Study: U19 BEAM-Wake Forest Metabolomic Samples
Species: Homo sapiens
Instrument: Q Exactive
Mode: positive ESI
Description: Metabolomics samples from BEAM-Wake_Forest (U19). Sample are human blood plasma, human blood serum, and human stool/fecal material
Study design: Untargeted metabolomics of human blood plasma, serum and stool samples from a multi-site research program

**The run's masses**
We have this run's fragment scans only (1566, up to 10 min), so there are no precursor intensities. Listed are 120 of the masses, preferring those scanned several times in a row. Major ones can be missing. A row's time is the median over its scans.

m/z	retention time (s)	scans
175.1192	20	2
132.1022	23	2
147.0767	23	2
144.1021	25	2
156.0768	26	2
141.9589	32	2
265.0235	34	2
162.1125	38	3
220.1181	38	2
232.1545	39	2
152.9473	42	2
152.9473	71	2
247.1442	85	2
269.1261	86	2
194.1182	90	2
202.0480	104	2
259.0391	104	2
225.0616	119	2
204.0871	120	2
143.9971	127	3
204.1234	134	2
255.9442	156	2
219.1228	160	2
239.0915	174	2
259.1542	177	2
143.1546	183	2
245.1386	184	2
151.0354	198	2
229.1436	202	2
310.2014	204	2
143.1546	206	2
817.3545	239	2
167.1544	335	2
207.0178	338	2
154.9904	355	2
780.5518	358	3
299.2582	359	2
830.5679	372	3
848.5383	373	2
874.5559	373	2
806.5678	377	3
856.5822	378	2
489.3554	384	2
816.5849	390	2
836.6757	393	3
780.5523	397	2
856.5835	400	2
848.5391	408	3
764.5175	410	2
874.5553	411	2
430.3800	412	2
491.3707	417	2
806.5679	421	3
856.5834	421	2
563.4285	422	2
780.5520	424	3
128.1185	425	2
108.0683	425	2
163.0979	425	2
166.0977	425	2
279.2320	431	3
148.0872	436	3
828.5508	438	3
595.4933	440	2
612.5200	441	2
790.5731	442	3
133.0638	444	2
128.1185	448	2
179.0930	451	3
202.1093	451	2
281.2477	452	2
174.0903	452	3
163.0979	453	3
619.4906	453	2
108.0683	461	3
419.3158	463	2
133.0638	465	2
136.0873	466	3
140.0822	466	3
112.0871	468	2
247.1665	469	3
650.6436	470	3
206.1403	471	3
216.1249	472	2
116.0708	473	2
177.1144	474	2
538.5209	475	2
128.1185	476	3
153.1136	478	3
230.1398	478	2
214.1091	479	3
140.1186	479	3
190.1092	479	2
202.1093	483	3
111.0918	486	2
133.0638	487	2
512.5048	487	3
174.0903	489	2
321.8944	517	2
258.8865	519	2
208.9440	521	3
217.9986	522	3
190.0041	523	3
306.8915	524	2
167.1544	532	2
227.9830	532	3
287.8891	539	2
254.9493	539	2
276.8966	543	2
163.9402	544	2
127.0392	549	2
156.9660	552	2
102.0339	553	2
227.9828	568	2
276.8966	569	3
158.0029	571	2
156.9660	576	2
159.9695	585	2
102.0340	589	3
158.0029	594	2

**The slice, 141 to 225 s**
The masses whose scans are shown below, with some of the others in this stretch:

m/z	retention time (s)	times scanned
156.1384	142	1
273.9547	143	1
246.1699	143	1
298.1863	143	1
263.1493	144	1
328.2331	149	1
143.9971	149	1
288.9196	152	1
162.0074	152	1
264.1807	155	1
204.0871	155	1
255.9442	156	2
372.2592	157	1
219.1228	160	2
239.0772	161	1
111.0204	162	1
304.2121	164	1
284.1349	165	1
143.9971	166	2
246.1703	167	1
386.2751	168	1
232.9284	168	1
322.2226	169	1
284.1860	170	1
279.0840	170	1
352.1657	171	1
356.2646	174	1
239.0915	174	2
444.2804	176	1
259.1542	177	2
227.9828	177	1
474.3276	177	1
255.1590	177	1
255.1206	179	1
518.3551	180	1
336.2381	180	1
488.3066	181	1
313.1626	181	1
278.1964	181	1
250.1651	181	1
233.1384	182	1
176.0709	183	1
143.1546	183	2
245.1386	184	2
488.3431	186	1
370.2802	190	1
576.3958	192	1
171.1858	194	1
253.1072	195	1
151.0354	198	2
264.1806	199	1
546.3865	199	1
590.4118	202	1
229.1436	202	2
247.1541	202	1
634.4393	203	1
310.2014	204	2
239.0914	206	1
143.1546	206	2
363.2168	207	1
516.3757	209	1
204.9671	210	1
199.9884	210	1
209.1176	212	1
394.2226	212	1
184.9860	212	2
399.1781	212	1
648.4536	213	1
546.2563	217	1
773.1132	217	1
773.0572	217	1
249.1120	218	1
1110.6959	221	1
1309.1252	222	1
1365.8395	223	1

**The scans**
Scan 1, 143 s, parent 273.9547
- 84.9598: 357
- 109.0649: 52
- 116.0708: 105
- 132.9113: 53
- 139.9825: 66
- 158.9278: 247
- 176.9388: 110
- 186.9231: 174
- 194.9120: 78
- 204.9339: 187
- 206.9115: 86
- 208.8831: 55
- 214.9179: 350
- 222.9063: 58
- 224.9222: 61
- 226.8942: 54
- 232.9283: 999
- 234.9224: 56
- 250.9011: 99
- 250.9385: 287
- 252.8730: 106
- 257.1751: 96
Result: Likely inorganic or metal-containing ion. Estimated probability 0.80.

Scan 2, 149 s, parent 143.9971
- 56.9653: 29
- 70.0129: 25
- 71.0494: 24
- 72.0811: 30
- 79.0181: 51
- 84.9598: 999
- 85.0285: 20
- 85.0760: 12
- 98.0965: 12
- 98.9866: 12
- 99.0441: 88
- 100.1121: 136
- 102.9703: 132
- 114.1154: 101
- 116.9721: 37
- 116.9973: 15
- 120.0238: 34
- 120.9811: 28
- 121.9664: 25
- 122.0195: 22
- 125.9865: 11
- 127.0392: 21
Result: Fragments with one fitting formula: 79.0181 C5H3O+.

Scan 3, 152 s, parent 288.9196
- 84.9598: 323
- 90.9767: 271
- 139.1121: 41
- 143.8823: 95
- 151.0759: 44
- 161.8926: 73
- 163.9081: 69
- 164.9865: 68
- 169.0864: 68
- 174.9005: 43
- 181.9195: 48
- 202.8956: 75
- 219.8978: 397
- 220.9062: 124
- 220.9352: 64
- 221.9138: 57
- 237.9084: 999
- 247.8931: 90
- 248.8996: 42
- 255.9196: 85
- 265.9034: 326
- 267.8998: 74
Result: Likely inorganic or metal-containing ion. Estimated probability 0.80.

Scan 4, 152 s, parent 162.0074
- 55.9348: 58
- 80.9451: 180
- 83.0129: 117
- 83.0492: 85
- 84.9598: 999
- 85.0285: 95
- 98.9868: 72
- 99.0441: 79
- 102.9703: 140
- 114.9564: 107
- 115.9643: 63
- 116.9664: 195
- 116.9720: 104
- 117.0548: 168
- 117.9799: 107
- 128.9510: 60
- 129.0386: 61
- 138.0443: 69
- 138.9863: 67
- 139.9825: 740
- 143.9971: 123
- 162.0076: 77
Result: Likely inorganic or metal-containing ion. Estimated probability 0.80.

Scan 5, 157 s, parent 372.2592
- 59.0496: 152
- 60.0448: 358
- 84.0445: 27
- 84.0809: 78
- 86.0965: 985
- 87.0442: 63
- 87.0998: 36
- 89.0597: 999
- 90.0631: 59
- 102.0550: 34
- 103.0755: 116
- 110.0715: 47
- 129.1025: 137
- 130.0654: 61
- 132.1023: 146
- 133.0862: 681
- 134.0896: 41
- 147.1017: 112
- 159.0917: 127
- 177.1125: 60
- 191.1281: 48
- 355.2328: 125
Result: Ion formula C16H38NO8+; adduct and structure open. Estimated probability 0.93. Class: Organooxygen compounds. This scan alone may not settle the call.
Annotated peaks: 59.0496: C3H7O+; 87.0442: C4H7O2+; 89.0597: C4H9O2+; 103.0755: C5H11O2+; 133.0862: C6H13O3+; 147.1017: C7H15O3+; 177.1125: C8H17O4+; 191.1281: C9H19O4+; 355.2328: C16H35O8+

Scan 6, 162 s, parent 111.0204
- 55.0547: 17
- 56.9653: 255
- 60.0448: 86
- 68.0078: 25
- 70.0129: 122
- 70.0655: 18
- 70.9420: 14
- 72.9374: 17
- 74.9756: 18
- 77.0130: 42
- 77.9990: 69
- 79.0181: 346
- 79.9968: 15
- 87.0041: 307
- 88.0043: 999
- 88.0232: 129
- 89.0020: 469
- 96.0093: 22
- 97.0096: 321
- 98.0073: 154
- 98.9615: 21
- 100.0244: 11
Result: No annotation.

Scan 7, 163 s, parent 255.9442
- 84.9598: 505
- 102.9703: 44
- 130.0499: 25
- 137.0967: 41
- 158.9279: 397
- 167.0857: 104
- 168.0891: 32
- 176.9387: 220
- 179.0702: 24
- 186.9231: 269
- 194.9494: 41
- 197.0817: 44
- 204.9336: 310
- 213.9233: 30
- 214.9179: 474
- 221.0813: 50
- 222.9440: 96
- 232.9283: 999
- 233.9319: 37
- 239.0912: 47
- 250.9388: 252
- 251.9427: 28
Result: Likely inorganic or metal-containing ion. Estimated probability 0.80.

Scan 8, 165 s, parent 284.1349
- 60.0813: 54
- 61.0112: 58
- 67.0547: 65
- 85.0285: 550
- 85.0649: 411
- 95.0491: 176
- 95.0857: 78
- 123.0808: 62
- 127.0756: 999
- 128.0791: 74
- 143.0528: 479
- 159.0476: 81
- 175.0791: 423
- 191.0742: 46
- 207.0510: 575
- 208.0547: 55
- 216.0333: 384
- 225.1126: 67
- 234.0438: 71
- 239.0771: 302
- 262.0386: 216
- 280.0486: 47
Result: Neutral losses: C2H7N to 239.0771. Fragments with one fitting formula: 85.0649 C5H9O+, 67.0547 C5H7+, 60.0813 C3H10N+.

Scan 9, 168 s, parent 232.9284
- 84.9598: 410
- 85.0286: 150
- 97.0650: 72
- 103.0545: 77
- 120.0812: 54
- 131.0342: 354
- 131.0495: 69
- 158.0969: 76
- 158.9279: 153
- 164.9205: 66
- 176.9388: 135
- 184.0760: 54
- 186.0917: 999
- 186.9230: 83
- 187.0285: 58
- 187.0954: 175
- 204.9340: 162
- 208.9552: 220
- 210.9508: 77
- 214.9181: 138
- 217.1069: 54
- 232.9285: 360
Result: Neutral losses: H2O to 214.9181, CO to 204.9340, C2H2O3 to 158.9279.

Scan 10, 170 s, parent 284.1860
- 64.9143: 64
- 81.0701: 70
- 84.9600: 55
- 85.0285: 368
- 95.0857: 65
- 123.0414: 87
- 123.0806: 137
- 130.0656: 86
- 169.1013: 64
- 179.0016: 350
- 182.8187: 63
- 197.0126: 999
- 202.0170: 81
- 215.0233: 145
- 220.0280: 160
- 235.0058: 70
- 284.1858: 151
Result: Ion formula C15H26NO4+; adduct and structure open. This scan alone may not settle the call. Much of the strong signal is not assigned to this ion.

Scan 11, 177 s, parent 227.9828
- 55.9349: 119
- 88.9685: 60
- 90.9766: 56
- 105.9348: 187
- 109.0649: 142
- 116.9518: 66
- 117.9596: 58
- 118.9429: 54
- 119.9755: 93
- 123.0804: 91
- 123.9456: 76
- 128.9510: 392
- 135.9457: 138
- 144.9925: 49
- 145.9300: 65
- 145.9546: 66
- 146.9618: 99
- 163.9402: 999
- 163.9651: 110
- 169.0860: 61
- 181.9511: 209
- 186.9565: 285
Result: Likely inorganic or metal-containing ion. Estimated probability 0.80.

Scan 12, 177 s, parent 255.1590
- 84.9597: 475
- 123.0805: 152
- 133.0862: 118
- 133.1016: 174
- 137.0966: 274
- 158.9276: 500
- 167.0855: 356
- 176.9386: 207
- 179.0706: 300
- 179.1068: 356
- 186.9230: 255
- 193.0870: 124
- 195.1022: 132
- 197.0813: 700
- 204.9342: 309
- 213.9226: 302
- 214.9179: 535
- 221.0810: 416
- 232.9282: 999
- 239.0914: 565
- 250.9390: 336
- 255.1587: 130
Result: Ion formula probably C14H23O4+. This scan alone may not settle the call. Much of the strong signal is not assigned to this ion.

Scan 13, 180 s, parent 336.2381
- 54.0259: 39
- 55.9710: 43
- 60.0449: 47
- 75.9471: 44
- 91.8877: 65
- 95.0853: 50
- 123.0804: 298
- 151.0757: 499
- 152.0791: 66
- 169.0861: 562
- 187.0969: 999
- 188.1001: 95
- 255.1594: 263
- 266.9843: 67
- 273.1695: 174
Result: C16H34NO6+; most likely C16H30O6 as [M+NH4]+. No structure assigned. Estimated probability 0.84.
Annotated peaks: 95.0853: C7H11+; 123.0804: C8H11O+; 151.0757: C9H11O2+; 169.0861: C9H13O3+; 255.1594: C14H23O4+; 273.1695: C14H25O5+

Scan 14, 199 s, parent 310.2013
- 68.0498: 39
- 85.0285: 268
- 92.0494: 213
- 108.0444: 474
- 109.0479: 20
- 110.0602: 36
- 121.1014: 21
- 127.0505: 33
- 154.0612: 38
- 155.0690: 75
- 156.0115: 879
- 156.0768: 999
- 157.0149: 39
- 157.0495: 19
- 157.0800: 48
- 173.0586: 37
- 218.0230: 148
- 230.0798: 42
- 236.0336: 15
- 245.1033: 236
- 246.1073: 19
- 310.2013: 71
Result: Ion formula C17H28NO4+; adduct and structure open. This scan alone may not settle the call.

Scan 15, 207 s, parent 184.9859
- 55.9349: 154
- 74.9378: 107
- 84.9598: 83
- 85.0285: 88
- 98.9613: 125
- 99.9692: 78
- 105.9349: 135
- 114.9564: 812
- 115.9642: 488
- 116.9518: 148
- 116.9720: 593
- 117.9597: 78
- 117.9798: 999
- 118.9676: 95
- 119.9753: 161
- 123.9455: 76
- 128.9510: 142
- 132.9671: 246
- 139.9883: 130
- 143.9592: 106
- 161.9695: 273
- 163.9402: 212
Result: Likely inorganic or metal-containing ion. Estimated probability 0.80.

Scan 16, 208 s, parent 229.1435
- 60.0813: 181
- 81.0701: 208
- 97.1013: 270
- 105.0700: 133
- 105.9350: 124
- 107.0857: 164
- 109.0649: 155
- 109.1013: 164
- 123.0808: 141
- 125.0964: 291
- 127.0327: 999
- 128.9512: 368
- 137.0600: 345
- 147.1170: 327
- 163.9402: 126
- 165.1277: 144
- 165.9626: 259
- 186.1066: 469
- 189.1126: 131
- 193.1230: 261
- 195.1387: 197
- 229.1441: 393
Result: C12H21O4+; most likely C12H20O4 as [M+H]+. No structure assigned. Estimated probability 0.89.
Annotated peaks: 81.0701: C6H9+; 97.1013: C7H13+; 105.0700: C8H9+; 107.0857: C8H11+; 109.0649: C7H9O+; 109.1013: C8H13+; 123.0808: C8H11O+; 125.0964: C8H13O+; 147.1170: C11H15+; 165.1277: C11H17O+; 189.1126: C9H17O4+; 193.1230: C12H17O2+; 229.1441: C12H21O4+ precursor

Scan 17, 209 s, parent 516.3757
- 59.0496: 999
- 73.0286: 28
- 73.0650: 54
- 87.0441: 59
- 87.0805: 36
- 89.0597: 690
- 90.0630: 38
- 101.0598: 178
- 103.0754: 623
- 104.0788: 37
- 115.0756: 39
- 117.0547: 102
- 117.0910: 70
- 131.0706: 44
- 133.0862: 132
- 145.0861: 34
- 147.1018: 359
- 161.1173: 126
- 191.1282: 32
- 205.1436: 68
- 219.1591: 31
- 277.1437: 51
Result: Ion formula probably C24H54NO10+. This scan alone may not settle the call. Estimated probability 0.70.
Annotated peaks: 59.0496: C3H7O+; 73.0650: C4H9O+; 87.0441: C4H7O2+; 89.0597: C4H9O2+; 101.0598: C5H9O2+; 103.0754: C5H11O2+; 117.0547: C5H9O3+; 117.0910: C6H13O2+; 131.0706: C6H11O3+; 133.0862: C6H13O3+; 147.1018: C7H15O3+; 161.1173: C8H17O3+; 205.1436: C10H21O4+; 277.1437: C16H21O4+

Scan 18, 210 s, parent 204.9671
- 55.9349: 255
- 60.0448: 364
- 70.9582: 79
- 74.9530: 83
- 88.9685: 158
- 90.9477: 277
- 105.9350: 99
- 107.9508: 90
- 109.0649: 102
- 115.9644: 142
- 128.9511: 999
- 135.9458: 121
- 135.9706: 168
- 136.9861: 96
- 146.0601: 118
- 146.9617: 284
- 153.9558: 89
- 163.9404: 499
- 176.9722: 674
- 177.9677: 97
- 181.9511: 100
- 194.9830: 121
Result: Likely inorganic or metal-containing ion. Estimated probability 0.80.

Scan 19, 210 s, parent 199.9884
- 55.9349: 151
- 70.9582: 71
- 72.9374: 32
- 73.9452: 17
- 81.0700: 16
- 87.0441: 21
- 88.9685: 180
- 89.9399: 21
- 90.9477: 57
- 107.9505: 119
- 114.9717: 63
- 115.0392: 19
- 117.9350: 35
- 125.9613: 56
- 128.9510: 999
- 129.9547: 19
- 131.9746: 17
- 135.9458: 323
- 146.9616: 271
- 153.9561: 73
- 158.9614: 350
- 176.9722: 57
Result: Likely inorganic or metal-containing ion. Estimated probability 0.80.

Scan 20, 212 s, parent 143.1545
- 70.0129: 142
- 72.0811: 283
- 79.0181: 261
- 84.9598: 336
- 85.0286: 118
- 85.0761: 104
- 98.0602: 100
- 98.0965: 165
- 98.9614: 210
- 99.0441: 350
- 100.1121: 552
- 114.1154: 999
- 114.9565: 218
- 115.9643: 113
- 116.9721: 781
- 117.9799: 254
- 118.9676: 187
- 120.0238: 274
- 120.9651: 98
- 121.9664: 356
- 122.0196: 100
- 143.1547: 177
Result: C8H19N2+; most likely C8H18N2 as [M+H]+. No structure assigned. Much of the strong signal is not assigned to this ion.

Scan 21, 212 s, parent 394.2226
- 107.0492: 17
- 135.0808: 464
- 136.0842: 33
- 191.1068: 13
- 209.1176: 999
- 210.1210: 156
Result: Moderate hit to Bisphenol A bis(2,3-dihydroxypropyl) ether, c1cc(C(C)(C)c2ccc(OCC(O)CO)cc2)ccc1OCC(O)CO; C21H28O6 as [M+NH4]+. The formula is firmer than the structure.
Annotated peaks: 107.0492: C7H7O+; 135.0808: C9H11O+; 209.1176: C12H17O3+

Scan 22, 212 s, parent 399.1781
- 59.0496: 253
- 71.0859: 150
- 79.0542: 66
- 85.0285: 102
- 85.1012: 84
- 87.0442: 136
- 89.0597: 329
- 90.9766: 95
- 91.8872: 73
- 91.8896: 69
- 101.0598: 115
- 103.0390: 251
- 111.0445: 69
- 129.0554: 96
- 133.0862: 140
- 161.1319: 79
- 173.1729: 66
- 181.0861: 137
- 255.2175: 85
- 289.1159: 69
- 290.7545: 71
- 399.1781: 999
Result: Comes out with scan 21, and the two masses fit one molecule, C21H28O6, as [M+NH4]+ there and [M+Na]+ here. So this ion is probably C21H28NaO6+.
Annotated peaks: 59.0496: C3H7O+; 71.0859: C5H11+; 79.0542: C6H7+; 85.0285: C4H5O2+; 85.1012: C6H13+; 87.0442: C4H7O2+; 101.0598: C5H9O2+; 103.0390: C4H7O3+; 111.0445: C6H7O2+; 129.0554: C6H9O3+; 161.1319: C12H17+; 181.0861: C10H13O3+; 399.1781: C21H28NaO6+ precursor

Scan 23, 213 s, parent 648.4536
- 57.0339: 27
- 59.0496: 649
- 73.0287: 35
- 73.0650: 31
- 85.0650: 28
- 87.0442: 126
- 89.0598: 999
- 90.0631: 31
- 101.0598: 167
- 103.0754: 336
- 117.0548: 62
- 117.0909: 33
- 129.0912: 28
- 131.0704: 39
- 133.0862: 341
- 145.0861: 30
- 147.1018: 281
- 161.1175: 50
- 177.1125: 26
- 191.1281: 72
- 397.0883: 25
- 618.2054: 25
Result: C30H66NO13+; most likely C30H62O13 as [M+NH4]+. No structure assigned. Estimated probability 0.86. Class: Organooxygen compounds.
Annotated peaks: 59.0496: C3H7O+; 87.0442: C4H7O2+; 89.0598: C4H9O2+; 101.0598: C5H9O2+; 103.0754: C5H11O2+; 117.0548: C5H9O3+; 133.0862: C6H13O3+; 147.1018: C7H15O3+; 161.1175: C8H17O3+; 191.1281: C9H19O4+

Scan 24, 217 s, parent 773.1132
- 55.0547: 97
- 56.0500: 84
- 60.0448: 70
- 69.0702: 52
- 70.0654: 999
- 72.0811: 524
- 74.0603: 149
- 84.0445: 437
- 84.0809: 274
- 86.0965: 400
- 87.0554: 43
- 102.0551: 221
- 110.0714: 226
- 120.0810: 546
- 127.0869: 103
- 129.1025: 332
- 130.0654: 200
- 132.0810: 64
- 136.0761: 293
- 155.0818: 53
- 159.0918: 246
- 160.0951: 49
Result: Fragments with one fitting formula: 159.0918 C10H11N2+, 155.0818 C7H11N2O2+, 136.0761 C8H10NO+, 132.0810 C9H10N+, 130.0654 C9H8N+, 129.1025 C6H13N2O+, 127.0869 C6H11N2O+, 120.0810 C8H10N+, 110.0714 C5H8N3+, 102.0551 C4H8NO2+, 86.0965 C5H12N+, 84.0809 C5H10N+, 84.0445 C4H6NO+, 74.0603 C3H8NO+, 72.0811 C4H10N+, 70.0654 C4H8N+, 69.0702 C5H9+, 60.0448 C2H6NO+, 56.0500 C3H6N+, 55.0547 C4H7+.

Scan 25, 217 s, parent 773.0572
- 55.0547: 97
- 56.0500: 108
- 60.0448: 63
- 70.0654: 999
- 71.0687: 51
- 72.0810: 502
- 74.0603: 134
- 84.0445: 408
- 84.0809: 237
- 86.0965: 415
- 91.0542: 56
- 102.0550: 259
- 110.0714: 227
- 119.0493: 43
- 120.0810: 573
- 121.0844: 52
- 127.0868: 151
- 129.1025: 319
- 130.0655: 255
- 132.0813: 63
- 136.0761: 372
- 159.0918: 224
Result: Fragments with one fitting formula: 159.0918 C10H11N2+, 136.0761 C8H10NO+, 132.0813 C9H10N+, 130.0655 C9H8N+, 129.1025 C6H13N2O+, 127.0868 C6H11N2O+, 120.0810 C8H10N+, 110.0714 C5H8N3+, 102.0550 C4H8NO2+, 91.0542 C7H7+, 86.0965 C5H12N+, 84.0809 C5H10N+, 84.0445 C4H6NO+, 74.0603 C3H8NO+, 72.0810 C4H10N+, 70.0654 C4H8N+, 60.0448 C2H6NO+, 56.0500 C3H6N+, 55.0547 C4H7+.

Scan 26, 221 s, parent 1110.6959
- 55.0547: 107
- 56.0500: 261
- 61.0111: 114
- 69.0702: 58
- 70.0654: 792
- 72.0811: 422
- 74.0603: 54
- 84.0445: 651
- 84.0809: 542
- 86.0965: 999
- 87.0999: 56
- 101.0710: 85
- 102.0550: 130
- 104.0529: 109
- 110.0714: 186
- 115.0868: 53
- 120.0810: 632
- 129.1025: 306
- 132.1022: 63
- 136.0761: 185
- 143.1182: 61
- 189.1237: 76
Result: Fragments with one fitting formula: 143.1182 C7H15N2O+, 136.0761 C8H10NO+, 132.1022 C6H14NO2+, 129.1025 C6H13N2O+, 120.0810 C8H10N+, 115.0868 C5H11N2O+, 110.0714 C5H8N3+, 102.0550 C4H8NO2+, 101.0710 C4H9N2O+, 86.0965 C5H12N+, 84.0809 C5H10N+, 84.0445 C4H6NO+, 74.0603 C3H8NO+, 72.0811 C4H10N+, 70.0654 C4H8N+, 69.0702 C5H9+, 56.0500 C3H6N+, 55.0547 C4H7+.

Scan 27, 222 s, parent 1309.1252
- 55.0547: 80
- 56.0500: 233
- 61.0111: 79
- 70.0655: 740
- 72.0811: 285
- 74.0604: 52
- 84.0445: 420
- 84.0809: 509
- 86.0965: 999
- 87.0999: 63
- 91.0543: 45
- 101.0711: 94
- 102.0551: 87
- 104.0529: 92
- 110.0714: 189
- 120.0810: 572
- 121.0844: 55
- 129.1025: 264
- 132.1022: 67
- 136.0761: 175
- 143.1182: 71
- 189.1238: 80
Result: Fragments with one fitting formula: 143.1182 C7H15N2O+, 136.0761 C8H10NO+, 132.1022 C6H14NO2+, 129.1025 C6H13N2O+, 120.0810 C8H10N+, 110.0714 C5H8N3+, 102.0551 C4H8NO2+, 101.0711 C4H9N2O+, 86.0965 C5H12N+, 84.0809 C5H10N+, 84.0445 C4H6NO+, 74.0604 C3H8NO+, 72.0811 C4H10N+, 70.0655 C4H8N+, 56.0500 C3H6N+, 55.0547 C4H7+.

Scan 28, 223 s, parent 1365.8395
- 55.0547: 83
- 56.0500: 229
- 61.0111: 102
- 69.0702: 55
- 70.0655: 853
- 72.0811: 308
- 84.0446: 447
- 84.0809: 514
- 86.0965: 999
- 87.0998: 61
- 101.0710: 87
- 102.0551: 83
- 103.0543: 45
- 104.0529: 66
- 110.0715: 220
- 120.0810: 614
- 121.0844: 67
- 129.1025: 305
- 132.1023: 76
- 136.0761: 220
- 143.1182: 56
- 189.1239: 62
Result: Fragments with one fitting formula: 143.1182 C7H15N2O+, 136.0761 C8H10NO+, 132.1023 C6H14NO2+, 129.1025 C6H13N2O+, 120.0810 C8H10N+, 110.0715 C5H8N3+, 102.0551 C4H8NO2+, 101.0710 C4H9N2O+, 86.0965 C5H12N+, 84.0809 C5H10N+, 84.0446 C4H6NO+, 72.0811 C4H10N+, 70.0655 C4H8N+, 69.0702 C5H9+, 56.0500 C3H6N+, 55.0547 C4H7+.

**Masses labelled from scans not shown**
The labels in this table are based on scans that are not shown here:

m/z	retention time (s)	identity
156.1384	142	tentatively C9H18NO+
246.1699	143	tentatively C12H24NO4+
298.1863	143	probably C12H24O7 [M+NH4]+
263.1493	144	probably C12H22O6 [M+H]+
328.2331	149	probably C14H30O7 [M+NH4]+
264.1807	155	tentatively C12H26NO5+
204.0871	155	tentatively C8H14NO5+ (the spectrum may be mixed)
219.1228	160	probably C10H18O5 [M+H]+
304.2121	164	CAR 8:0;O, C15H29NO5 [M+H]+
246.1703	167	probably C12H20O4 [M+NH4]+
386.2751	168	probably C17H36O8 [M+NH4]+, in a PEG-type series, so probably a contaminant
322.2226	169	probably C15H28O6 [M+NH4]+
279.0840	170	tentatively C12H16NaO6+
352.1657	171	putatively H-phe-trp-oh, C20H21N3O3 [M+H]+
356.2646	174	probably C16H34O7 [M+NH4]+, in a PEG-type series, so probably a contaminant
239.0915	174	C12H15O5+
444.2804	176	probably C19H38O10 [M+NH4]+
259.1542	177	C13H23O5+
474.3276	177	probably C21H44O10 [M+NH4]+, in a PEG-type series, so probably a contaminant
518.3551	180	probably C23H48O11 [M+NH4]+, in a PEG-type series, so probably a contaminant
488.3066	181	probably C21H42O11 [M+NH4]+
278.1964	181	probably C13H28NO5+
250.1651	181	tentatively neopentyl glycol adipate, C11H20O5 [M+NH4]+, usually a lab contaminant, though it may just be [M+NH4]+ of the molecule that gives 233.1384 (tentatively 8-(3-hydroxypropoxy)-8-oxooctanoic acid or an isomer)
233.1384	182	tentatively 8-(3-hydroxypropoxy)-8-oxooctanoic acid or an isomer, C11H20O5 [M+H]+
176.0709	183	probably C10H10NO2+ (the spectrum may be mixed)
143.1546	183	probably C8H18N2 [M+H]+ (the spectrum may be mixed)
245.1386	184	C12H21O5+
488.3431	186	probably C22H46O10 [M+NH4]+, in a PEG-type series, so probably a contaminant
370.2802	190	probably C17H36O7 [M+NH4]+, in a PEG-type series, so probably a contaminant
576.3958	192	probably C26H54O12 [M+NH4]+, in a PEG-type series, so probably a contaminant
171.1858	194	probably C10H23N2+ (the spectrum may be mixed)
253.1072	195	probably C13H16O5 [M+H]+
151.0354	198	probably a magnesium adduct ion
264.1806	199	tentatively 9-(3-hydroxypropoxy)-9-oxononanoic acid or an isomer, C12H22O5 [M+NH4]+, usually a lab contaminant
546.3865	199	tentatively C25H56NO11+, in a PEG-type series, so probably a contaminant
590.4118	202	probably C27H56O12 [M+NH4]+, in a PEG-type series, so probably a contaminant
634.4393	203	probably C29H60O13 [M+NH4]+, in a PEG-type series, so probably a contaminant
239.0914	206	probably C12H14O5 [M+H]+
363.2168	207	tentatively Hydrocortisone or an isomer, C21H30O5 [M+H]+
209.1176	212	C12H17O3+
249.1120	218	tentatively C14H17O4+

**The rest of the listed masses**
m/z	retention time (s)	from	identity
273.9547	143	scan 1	probably an inorganic or metal-containing ion
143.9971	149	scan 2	not assigned
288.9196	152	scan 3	probably an inorganic or metal-containing ion
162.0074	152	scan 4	probably an inorganic or metal-containing ion
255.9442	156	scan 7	probably an inorganic or metal-containing ion
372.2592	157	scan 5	probably C16H38NO8+
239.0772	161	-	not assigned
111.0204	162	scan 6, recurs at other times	not assigned (perhaps background, or a peak's tail)
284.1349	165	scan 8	not assigned
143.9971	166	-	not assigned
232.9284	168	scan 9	not assigned
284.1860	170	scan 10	probably C15H26NO4+ (the spectrum may be mixed)
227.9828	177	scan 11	probably an inorganic or metal-containing ion
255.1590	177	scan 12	tentatively C14H23O4+ (the spectrum may be mixed)
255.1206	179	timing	probably [M+Na]+ of the molecule that gives 233.1384 (tentatively 8-(3-hydroxypropoxy)-8-oxooctanoic acid or an isomer)
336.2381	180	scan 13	probably C16H30O6 [M+NH4]+
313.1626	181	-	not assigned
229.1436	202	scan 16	probably C12H20O4 [M+H]+
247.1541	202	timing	probably [M+H]+ of the molecule that gives 264.1806 (tentatively 9-(3-hydroxypropoxy)-9-oxononanoic acid or an isomer), usually a lab contaminant
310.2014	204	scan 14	probably C17H28NO4+
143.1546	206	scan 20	probably C8H18N2 [M+H]+ (the spectrum may be mixed)
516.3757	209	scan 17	tentatively C24H54NO10+, in a PEG-type series, so probably a contaminant
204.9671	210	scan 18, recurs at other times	probably an inorganic or metal-containing ion (perhaps background, or a peak's tail)
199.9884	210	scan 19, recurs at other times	probably an inorganic or metal-containing ion (perhaps background, or a peak's tail)
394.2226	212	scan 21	tentatively Bisphenol A bis(2,3-dihydroxypropyl) ether or an isomer, C21H28O6 [M+NH4]+, usually a lab contaminant
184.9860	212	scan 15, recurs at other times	probably an inorganic or metal-containing ion (perhaps background, or a peak's tail)
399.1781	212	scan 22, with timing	probably [M+Na]+ of the molecule that gives 394.2226 (tentatively Bisphenol A bis(2,3-dihydroxypropyl) ether or an isomer), usually a lab contaminant
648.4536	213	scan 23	probably C30H62O13 [M+NH4]+, in a PEG-type series, so probably a contaminant
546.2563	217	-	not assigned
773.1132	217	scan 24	not assigned
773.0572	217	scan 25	not assigned
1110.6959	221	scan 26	not assigned
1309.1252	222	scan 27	not assigned
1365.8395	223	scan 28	not assigned

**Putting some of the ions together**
- At 182 s, 2 masses probably come from one molecule, tentatively 8-(3-hydroxypropoxy)-8-oxooctanoic acid or an isomer (C11H20O5): 233.1384 [M+H]+ and 255.1206 [M+Na]+.
- At 199 s, 2 masses probably come from one molecule, tentatively 9-(3-hydroxypropoxy)-9-oxononanoic acid or an isomer (C12H22O5), usually a lab contaminant: 264.1806 [M+NH4]+ and 247.1541 [M+H]+.
- At 212 s, 2 masses probably come from one molecule, tentatively Bisphenol A bis(2,3-dihydroxypropyl) ether or an isomer (C21H28O6), usually a lab contaminant: 394.2226 [M+NH4]+ and 399.1781 [M+Na]+.